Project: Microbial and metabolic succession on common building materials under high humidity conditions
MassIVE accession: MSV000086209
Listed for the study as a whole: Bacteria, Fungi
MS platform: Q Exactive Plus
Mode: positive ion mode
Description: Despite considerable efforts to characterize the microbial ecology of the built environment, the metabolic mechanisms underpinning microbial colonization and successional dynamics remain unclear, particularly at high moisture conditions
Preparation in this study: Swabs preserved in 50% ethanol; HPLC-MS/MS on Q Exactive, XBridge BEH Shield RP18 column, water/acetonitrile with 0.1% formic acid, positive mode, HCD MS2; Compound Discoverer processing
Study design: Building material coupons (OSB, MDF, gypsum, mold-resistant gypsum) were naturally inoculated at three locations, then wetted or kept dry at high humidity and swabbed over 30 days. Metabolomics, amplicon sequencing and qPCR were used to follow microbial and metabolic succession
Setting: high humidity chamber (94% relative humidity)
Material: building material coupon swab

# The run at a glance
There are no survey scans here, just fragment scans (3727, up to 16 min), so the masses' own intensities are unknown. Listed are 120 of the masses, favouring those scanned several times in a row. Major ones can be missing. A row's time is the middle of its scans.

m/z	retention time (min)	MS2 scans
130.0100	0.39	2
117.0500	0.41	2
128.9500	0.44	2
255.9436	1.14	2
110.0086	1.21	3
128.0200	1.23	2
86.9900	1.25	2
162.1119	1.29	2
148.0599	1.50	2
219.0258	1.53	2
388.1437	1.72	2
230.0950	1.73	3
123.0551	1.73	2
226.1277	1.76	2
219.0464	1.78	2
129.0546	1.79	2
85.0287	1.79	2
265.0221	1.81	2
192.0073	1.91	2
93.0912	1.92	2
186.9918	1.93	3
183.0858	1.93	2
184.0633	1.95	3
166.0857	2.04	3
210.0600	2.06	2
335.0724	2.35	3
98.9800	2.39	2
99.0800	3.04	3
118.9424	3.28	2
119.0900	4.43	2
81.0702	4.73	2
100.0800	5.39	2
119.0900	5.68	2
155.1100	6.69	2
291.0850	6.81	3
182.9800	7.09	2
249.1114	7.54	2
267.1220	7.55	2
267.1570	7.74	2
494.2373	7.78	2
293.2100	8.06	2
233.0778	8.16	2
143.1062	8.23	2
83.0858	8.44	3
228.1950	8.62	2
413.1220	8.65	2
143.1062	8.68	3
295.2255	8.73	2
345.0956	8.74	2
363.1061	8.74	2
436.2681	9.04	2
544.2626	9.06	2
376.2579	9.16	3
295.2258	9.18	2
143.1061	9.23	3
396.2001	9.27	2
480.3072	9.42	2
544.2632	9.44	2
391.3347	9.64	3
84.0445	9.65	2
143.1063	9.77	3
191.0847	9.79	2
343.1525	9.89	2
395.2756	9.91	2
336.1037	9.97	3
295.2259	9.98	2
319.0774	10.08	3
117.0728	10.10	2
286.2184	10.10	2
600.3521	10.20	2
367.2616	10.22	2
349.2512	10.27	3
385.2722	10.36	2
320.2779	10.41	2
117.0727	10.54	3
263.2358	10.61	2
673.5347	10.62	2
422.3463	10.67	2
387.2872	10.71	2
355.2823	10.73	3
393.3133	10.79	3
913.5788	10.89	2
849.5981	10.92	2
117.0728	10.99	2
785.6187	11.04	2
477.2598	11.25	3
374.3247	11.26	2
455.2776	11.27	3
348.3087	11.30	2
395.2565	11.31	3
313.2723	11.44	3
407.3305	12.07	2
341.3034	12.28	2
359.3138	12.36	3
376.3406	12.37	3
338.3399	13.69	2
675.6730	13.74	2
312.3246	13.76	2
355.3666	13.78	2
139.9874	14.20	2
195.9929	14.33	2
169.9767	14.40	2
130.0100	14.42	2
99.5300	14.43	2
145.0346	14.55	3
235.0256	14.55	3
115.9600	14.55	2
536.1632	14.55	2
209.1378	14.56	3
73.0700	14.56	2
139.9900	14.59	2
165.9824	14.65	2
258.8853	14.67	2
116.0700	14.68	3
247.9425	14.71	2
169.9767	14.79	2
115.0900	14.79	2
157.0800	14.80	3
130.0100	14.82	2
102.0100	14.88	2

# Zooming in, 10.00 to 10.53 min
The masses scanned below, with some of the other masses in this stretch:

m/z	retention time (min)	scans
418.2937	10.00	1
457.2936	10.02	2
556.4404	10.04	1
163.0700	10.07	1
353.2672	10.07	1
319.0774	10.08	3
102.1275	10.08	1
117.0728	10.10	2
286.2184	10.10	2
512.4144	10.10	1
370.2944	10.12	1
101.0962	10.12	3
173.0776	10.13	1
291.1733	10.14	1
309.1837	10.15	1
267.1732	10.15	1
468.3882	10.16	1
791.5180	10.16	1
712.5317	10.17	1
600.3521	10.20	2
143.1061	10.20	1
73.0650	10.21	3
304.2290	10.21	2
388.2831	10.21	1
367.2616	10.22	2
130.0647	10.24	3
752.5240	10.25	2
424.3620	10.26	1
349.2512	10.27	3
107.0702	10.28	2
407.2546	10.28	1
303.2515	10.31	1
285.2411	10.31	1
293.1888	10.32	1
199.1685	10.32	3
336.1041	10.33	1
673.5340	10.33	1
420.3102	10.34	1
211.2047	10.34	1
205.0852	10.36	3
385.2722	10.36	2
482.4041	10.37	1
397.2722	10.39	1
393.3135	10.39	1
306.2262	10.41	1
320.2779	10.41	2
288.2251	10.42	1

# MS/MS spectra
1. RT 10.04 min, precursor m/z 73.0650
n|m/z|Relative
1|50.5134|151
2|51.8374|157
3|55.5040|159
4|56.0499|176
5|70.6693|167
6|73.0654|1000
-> The ion is C4H9O+. A better scan would help confirm this.

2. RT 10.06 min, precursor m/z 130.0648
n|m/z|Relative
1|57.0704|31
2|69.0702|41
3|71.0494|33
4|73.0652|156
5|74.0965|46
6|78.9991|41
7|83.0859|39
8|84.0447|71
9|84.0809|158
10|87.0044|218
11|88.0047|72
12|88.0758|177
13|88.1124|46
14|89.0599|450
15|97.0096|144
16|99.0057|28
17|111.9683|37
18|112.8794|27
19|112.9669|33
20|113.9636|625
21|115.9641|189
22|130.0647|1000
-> Tentative composition C9H8N+. This spectrum alone may not be enough to confirm it. Much of the strong signal is not assigned to this ion.

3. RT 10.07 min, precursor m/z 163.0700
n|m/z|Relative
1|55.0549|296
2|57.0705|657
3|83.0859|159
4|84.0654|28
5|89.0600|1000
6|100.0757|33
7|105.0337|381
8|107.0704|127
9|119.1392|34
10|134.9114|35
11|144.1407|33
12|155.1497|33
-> Small ions: 107.0704 C4H11O3+, 89.0600 C4H9O2+.

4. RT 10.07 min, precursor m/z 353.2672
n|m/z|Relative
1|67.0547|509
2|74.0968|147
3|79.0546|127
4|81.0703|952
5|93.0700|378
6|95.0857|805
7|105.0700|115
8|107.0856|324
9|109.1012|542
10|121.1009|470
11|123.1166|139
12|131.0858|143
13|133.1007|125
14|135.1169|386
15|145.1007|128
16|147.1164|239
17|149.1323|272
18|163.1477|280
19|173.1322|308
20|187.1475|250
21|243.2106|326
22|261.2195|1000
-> The ion is C21H37O4+. Class: Fatty Acyls.
Peak formulas, by exact mass: 243.2106: C18H27+; 187.1475: C14H19+; 173.1322: C13H17+; 163.1477: C12H19+; 149.1323: C11H17+; 147.1164: C11H15+; 145.1007: C11H13+; 135.1169: C10H15+; 133.1007: C10H13+; 131.0858: C10H11+; 123.1166: C9H15+; 121.1009: C9H13+; 109.1012: C8H13+; 107.0856: C8H11+; 105.0700: C8H9+; 95.0857: C7H11+; 93.0700: C7H9+; 81.0703: C6H9+; 79.0546: C6H7+; 67.0547: C5H7+

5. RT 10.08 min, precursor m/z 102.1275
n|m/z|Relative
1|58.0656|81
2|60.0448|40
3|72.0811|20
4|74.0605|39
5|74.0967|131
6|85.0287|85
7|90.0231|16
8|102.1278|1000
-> [M+H]+ of C6H15N, probably Triethylamine, CCN(CC)CC.
Structure candidates for C6H15N [M+H]+, most likely first: 79% Triethylamine, CCN(CC)CC; 21% not listed
Peak formulas, by exact mass: 102.1278: precursor; 74.0967: C4H12N+ (C2H4 lost); 72.0811: C4H10N+ (C2H6 lost); 58.0656: C3H8N+ (C3H8 lost)

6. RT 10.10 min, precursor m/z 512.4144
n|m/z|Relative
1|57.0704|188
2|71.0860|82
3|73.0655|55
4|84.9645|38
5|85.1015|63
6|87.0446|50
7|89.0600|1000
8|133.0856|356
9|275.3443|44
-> Tentatively Dodecylheptaglycol, CCCCCCCCCCCCOCCOCCOCCOCCOCCOCCOCCO or a related isomer (C26H54O8, [M+NH4]+).
Peak formulas, by exact mass: 133.0856: C6H13O3+; 89.0600: C4H9O2+; 87.0446: C4H7O2+; 85.1015: C6H13+; 73.0655: C4H9O+; 71.0860: C5H11+; 57.0704: C4H9+

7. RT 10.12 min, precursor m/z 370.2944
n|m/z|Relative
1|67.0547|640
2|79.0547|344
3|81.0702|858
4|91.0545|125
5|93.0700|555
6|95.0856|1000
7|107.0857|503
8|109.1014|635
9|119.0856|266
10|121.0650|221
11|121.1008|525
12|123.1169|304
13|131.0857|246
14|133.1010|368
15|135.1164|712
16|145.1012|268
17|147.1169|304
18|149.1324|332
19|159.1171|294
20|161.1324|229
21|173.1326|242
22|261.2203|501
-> C21H40NO4+; most likely C21H36O4 as [M+NH4]+. No structure assigned.
Peak formulas, by exact mass: 261.2203: C18H29O+; 173.1326: C13H17+; 161.1324: C12H17+; 159.1171: C12H15+; 149.1324: C11H17+; 147.1169: C11H15+; 145.1012: C11H13+; 135.1164: C10H15+; 133.1010: C10H13+; 131.0857: C10H11+; 123.1169: C9H15+; 121.1008: C9H13+; 121.0650: C8H9O+; 119.0856: C9H11+; 109.1014: C8H13+; 107.0857: C8H11+; 95.0856: C7H11+; 93.0700: C7H9+; 91.0545: C7H7+; 81.0702: C6H9+; 79.0547: C6H7+; 67.0547: C5H7+

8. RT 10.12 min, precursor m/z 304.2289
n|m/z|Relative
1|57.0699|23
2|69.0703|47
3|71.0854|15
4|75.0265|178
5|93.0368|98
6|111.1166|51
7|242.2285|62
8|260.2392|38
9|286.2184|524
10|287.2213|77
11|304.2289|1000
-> Precursor loses H2O to 286.2184. Small ions: 111.1166 C8H15+, 69.0703 C5H9+. Candidate ion formulas, none certain: C16H34NO2S+ 0.49.

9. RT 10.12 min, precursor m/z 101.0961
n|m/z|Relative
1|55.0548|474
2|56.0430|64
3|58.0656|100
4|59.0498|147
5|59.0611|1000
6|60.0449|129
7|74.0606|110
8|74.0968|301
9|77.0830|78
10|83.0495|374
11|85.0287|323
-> C6H13O+; most likely C6H12O as [M+H]+. No structure assigned. Much of the strong signal is not assigned to this ion.

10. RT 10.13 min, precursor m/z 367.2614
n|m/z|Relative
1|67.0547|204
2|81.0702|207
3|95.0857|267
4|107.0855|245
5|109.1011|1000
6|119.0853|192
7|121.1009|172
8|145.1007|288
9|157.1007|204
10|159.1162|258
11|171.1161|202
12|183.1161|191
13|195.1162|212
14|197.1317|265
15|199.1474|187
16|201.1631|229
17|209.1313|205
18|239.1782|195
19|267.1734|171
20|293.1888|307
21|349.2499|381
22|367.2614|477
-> The ion is C25H35O2+.
Peak formulas, by exact mass: 367.2614: precursor; 293.1888: C21H25O+ (C4H10O lost); 267.1734: C19H23O+; 239.1782: C18H23+; 209.1313: C16H17+; 201.1631: C15H21+; 199.1474: C15H19+; 197.1317: C15H17+; 195.1162: C15H15+; 183.1161: C14H15+; 171.1161: C13H15+; 159.1162: C12H15+; 157.1007: C12H13+; 145.1007: C11H13+; 121.1009: C9H13+; 119.0853: C9H11+; 109.1011: C8H13+; 107.0855: C8H11+; 95.0857: C7H11+; 81.0702: C6H9+; 67.0547: C5H7+

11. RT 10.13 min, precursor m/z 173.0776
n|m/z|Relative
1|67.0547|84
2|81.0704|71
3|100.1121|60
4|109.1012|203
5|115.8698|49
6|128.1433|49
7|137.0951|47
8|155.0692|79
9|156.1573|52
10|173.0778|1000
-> Tentative composition C6H14NaO4+.

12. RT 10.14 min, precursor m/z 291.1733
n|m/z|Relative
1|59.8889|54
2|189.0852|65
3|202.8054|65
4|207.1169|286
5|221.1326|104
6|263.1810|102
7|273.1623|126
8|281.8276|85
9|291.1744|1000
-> Tentative composition C21H23O+.
Peak formulas, by exact mass: 291.1744: precursor; 273.1623: C21H21+ (H2O lost); 221.1326: C17H17+ (C4H6O lost); 207.1169: C16H15+ (C5H8O lost)

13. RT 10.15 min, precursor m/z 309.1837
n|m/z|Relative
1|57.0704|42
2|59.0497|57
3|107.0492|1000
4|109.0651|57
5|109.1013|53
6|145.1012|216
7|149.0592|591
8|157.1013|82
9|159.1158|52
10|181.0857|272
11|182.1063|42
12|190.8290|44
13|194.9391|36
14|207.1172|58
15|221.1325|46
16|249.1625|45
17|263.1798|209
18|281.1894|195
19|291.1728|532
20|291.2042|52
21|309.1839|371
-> The ion is C21H25O2+.
Peak formulas, by exact mass: 309.1839: precursor; 291.1728: C21H23O+ (H2O lost); 281.1894: C20H25O+ (CO lost); 263.1798: C20H23+ (CH2O2 lost); 249.1625: C19H21+ (C2H4O2 lost); 221.1325: C17H17+ (C4H8O2 lost); 207.1172: C16H15+; 159.1158: C12H15+; 157.1013: C12H13+; 149.0592: C9H9O2+; 145.1012: C11H13+; 109.1013: C8H13+; 109.0651: C7H9O+; 107.0492: C7H7O+; 59.0497: C3H7O+; 57.0704: C4H9+

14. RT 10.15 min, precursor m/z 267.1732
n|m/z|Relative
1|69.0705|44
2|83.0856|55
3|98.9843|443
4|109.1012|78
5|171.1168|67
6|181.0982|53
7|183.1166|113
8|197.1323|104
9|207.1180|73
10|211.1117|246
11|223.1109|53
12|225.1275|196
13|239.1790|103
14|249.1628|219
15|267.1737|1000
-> Tentative composition C19H23O+.
Peak formulas, by exact mass: 267.1737: precursor; 249.1628: C19H21+ (H2O lost); 239.1790: C18H23+ (CO lost); 225.1275: C16H17O+ (C3H6 lost); 223.1109: C16H15O+ (C3H8 lost); 211.1117: C15H15O+ (C4H8 lost); 197.1323: C15H17+ (C4H6O lost); 183.1166: C14H15+ (C5H8O lost); 171.1168: C13H15+ (C6H8O lost); 109.1012: C8H13+; 83.0856: C6H11+; 69.0705: C5H9+

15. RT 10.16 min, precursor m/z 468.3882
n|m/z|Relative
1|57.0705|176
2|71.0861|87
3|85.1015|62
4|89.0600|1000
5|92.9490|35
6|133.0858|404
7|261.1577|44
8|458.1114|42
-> Tentatively Hexaethylene glycol monododecyl ether, CCCCCCCCCCCCOCCOCCOCCOCCOCCOCCO or a related isomer (C24H50O7, [M+NH4]+).
Peak formulas, by exact mass: 85.1015: C6H13+; 71.0861: C5H11+; 57.0705: C4H9+

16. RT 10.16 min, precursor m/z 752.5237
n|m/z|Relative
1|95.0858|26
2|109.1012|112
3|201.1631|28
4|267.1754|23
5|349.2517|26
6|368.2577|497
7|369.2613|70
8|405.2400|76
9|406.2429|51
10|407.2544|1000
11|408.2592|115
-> Small ions: 109.1012 C8H13+. Candidate ion formulas, none certain: C42H75NO8P+ 0.11.

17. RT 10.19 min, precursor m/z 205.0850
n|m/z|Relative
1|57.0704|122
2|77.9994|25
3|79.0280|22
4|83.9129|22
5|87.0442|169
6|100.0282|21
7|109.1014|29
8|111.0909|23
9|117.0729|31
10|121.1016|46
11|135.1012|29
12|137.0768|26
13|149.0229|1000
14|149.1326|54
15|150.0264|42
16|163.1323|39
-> [M+H-H2O]+ of C12H14O4; best candidate, uncertain: Monobutyl phthalate, CCCCOC(=O)c1ccccc1C(=O)O.
Structure candidates for C12H14O4 [M+H-H2O]+, most likely first: 65% Monobutyl phthalate, CCCCOC(=O)c1ccccc1C(=O)O; 35% not listed
Peak formulas, by exact mass: 149.0229: C8H5O3+ (C4H8 lost); 121.1016: C9H13+ (C3O3 lost); 87.0442: C4H7O2+; 57.0704: C4H9+

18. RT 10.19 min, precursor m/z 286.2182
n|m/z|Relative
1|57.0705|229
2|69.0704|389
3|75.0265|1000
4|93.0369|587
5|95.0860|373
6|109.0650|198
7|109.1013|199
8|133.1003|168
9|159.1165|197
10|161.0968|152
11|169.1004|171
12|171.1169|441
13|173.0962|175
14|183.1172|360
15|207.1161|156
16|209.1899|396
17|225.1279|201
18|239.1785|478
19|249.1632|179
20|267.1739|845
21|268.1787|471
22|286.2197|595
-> Small ions: 171.1169 C13H15+, 109.1013 C8H13+, 109.0650 C7H9O+, 95.0860 C7H11+, 69.0704 C5H9+, 57.0705 C4H9+.

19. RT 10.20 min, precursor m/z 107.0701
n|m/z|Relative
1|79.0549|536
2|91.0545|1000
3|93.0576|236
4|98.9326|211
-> The ion is C4H11O3+. A better scan would help confirm this. Much of the strong signal is not assigned to this ion.

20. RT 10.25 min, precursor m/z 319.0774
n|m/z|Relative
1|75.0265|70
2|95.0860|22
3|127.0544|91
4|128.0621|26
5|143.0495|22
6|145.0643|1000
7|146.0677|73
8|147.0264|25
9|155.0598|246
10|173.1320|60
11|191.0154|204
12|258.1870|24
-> C20H15O2S+; most likely C20H14O2S as [M+H]+. No structure assigned.
Structure candidates for C20H14O2S [M+H]+, most likely first: 18% 2-naphthalen-2-ylsulfonylnaphthalene, O=S(=O)(c1ccc2ccccc2c1)c1ccc2ccccc2c1; 15% 1-naphthalen-1-ylsulfonylnaphthalene, O=S(=O)(c1cccc2ccccc12)c1cccc2ccccc12; 10% 2-naphthalen-1-ylsulfonylnaphthalene, O=S(=O)(c1ccc2ccccc2c1)c1cccc2ccccc12; 57% not listed
Peak formulas, by exact mass: 191.0154: C10H7O2S+; 145.0643: C10H9O+; 127.0544: C10H7+

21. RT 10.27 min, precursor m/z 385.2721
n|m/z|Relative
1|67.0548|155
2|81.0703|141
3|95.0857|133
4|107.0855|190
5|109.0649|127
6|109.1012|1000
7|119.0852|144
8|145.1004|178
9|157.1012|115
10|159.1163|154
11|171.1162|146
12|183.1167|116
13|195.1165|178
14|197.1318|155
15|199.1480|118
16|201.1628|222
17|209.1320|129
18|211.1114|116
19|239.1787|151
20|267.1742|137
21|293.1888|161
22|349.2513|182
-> The ion is C25H37O3+. Class: Prenol lipids.
Peak formulas, by exact mass: 349.2513: C25H33O+ (2 H2O lost); 267.1742: C19H23O+; 239.1787: C18H23+; 211.1114: C15H15O+; 209.1320: C16H17+; 201.1628: C15H21+; 199.1480: C15H19+; 197.1318: C15H17+; 195.1165: C15H15+; 183.1167: C14H15+; 171.1162: C13H15+; 159.1163: C12H15+; 157.1012: C12H13+; 145.1004: C11H13+; 119.0852: C9H11+; 109.1012: C8H13+; 109.0649: C7H9O+; 107.0855: C8H11+; 95.0857: C7H11+; 81.0703: C6H9+; 67.0548: C5H7+

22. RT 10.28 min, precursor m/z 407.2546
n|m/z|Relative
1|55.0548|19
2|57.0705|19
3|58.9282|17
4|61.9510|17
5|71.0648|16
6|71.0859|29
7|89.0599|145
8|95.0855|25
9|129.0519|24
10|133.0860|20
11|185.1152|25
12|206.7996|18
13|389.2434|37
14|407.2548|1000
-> The ion is C25H36NaO3+. Another ion of the same compound would help confirm this.
Peak formulas, by exact mass: 407.2548: precursor; 389.2434: C25H34NaO2+ (H2O lost); 185.1152: C8H18NaO3+; 129.0519: C4H10NaO3+; 95.0855: C7H11+; 71.0859: C5H11+; 57.0705: C4H9+; 55.0548: C4H7+

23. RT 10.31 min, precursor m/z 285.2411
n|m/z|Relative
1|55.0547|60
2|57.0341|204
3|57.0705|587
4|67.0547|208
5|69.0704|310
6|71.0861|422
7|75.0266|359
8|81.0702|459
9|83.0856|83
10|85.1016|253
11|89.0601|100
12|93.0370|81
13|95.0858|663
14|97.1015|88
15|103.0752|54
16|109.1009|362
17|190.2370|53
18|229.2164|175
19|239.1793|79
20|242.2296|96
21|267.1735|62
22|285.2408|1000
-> The ion is C17H33O3+.
Peak formulas, by exact mass: 285.2408: precursor; 229.2164: C14H29O2+ (C3H4O lost); 109.1009: C8H13+; 103.0752: C5H11O2+; 97.1015: C7H13+; 95.0858: C7H11+; 85.1016: C6H13+; 83.0856: C6H11+; 81.0702: C6H9+; 71.0861: C5H11+; 69.0704: C5H9+; 67.0547: C5H7+; 57.0705: C4H9+; 57.0341: C3H5O+; 55.0547: C4H7+

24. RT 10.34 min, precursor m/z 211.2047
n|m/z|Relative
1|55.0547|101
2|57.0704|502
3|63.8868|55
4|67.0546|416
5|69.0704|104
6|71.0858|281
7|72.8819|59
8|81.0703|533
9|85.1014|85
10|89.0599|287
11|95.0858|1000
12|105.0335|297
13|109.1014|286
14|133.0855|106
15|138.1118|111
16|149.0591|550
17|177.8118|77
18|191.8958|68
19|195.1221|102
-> The ion is C14H27O+. Class: Fatty Acyls.
Structure candidates for C14H28O2 [M+H-H2O]+, most likely first: 23% Myristic acid, CCCCCCCCCCCCCC(=O)O; 10% 1-hydroxytetradecan-4-one, CCCCCCCCCCC(=O)CCCO; 9% Ethyl dodecanoate, CCCCCCCCCCCC(=O)OCC; 7% 2-hydroxytetradecan-5-one, CCCCCCCCCC(=O)CCC(C)O; 51% not listed
Peak formulas, by exact mass: 109.1014: C8H13+; 95.0858: C7H11+; 85.1014: C6H13+; 81.0703: C6H9+; 71.0858: C5H11+; 69.0704: C5H9+; 67.0546: C5H7+; 57.0704: C4H9+; 55.0547: C4H7+

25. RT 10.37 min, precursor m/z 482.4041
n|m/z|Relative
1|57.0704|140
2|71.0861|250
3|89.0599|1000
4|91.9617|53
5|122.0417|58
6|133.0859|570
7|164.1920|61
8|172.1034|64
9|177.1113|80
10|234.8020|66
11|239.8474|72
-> C25H56NO7+; most likely C25H52O7 as [M+NH4]+. No structure assigned. Class: Organooxygen compounds.
Peak formulas, by exact mass: 71.0861: C5H11+; 57.0704: C4H9+

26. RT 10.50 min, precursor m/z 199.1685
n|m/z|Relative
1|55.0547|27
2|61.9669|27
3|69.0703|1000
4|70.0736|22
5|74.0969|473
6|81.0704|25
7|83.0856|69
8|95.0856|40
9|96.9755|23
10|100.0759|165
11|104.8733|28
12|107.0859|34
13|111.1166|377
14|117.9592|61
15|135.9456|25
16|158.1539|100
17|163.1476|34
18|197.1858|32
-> C12H23O2+; most likely C12H22O2 as [M+H]+. No structure assigned.
Peak formulas, by exact mass: 111.1166: C8H15+ (C4H8O2 lost); 95.0856: C7H11+; 83.0856: C6H11+; 69.0703: C5H9+

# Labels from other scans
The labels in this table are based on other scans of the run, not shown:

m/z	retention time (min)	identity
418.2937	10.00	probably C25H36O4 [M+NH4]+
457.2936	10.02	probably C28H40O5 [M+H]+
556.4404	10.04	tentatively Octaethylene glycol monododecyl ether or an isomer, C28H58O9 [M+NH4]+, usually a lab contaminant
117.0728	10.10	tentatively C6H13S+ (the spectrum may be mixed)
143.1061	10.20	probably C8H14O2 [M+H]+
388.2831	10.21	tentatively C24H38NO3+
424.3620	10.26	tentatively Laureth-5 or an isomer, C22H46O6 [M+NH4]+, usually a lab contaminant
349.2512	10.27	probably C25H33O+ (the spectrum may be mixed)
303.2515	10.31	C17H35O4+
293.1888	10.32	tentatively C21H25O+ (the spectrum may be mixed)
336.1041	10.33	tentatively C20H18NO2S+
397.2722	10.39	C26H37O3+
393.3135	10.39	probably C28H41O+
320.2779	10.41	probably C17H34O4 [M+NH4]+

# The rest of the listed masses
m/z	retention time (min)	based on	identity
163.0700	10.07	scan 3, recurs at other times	no label (perhaps background, or a peak's tail)
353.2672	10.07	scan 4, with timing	probably [M+H]+ of the molecule that gives 370.2944 (C21H36O4)
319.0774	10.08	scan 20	probably C20H14O2S [M+H]+
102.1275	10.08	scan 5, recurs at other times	likely Triethylamine, C6H15N [M+H]+, usually a lab contaminant (perhaps background, or a peak's tail)
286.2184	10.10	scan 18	no label
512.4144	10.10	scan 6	tentatively Dodecylheptaglycol or an isomer, C26H54O8 [M+NH4]+, usually a lab contaminant
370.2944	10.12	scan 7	probably C21H36O4 [M+NH4]+
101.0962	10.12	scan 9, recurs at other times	probably C6H12O [M+H]+ (the spectrum may be mixed) (perhaps background, or a peak's tail)
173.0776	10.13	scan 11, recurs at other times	tentatively C6H14NaO4+ (perhaps background, or a peak's tail)
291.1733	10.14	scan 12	tentatively C21H23O+
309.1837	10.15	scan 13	C21H25O2+
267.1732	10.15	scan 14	tentatively C19H23O+
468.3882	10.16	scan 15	tentatively Hexaethylene glycol monododecyl ether or an isomer, C24H50O7 [M+NH4]+, usually a lab contaminant
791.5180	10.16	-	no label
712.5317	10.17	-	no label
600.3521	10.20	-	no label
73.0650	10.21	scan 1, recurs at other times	probably C4H9O+ (perhaps background, or a peak's tail)
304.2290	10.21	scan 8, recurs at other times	no label (perhaps background, or a peak's tail)
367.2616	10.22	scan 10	C25H35O2+
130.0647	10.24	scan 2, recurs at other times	tentatively C9H8N+ (the spectrum may be mixed) (perhaps background, or a peak's tail)
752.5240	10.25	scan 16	no label
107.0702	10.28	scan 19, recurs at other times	probably C4H11O3+ (the spectrum may be mixed) (perhaps background, or a peak's tail)
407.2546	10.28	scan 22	probably C25H36NaO3+
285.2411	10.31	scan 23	C17H33O3+
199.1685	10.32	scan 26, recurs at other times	probably C12H22O2 [M+H]+ (perhaps background, or a peak's tail)
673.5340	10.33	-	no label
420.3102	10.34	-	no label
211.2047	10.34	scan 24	C14H27O+
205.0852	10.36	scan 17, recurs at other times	tentatively Monobutyl phthalate, C12H14O4 [M+H-H2O]+, usually a lab contaminant (perhaps background, or a peak's tail)
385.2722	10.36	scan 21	C25H37O3+
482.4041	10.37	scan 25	probably C25H52O7 [M+NH4]+
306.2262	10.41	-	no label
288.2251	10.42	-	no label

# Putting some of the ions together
- At 10.12 min, 2 masses probably come from one molecule, C21H36O4: 370.2944 [M+NH4]+ and 353.2672 [M+H]+.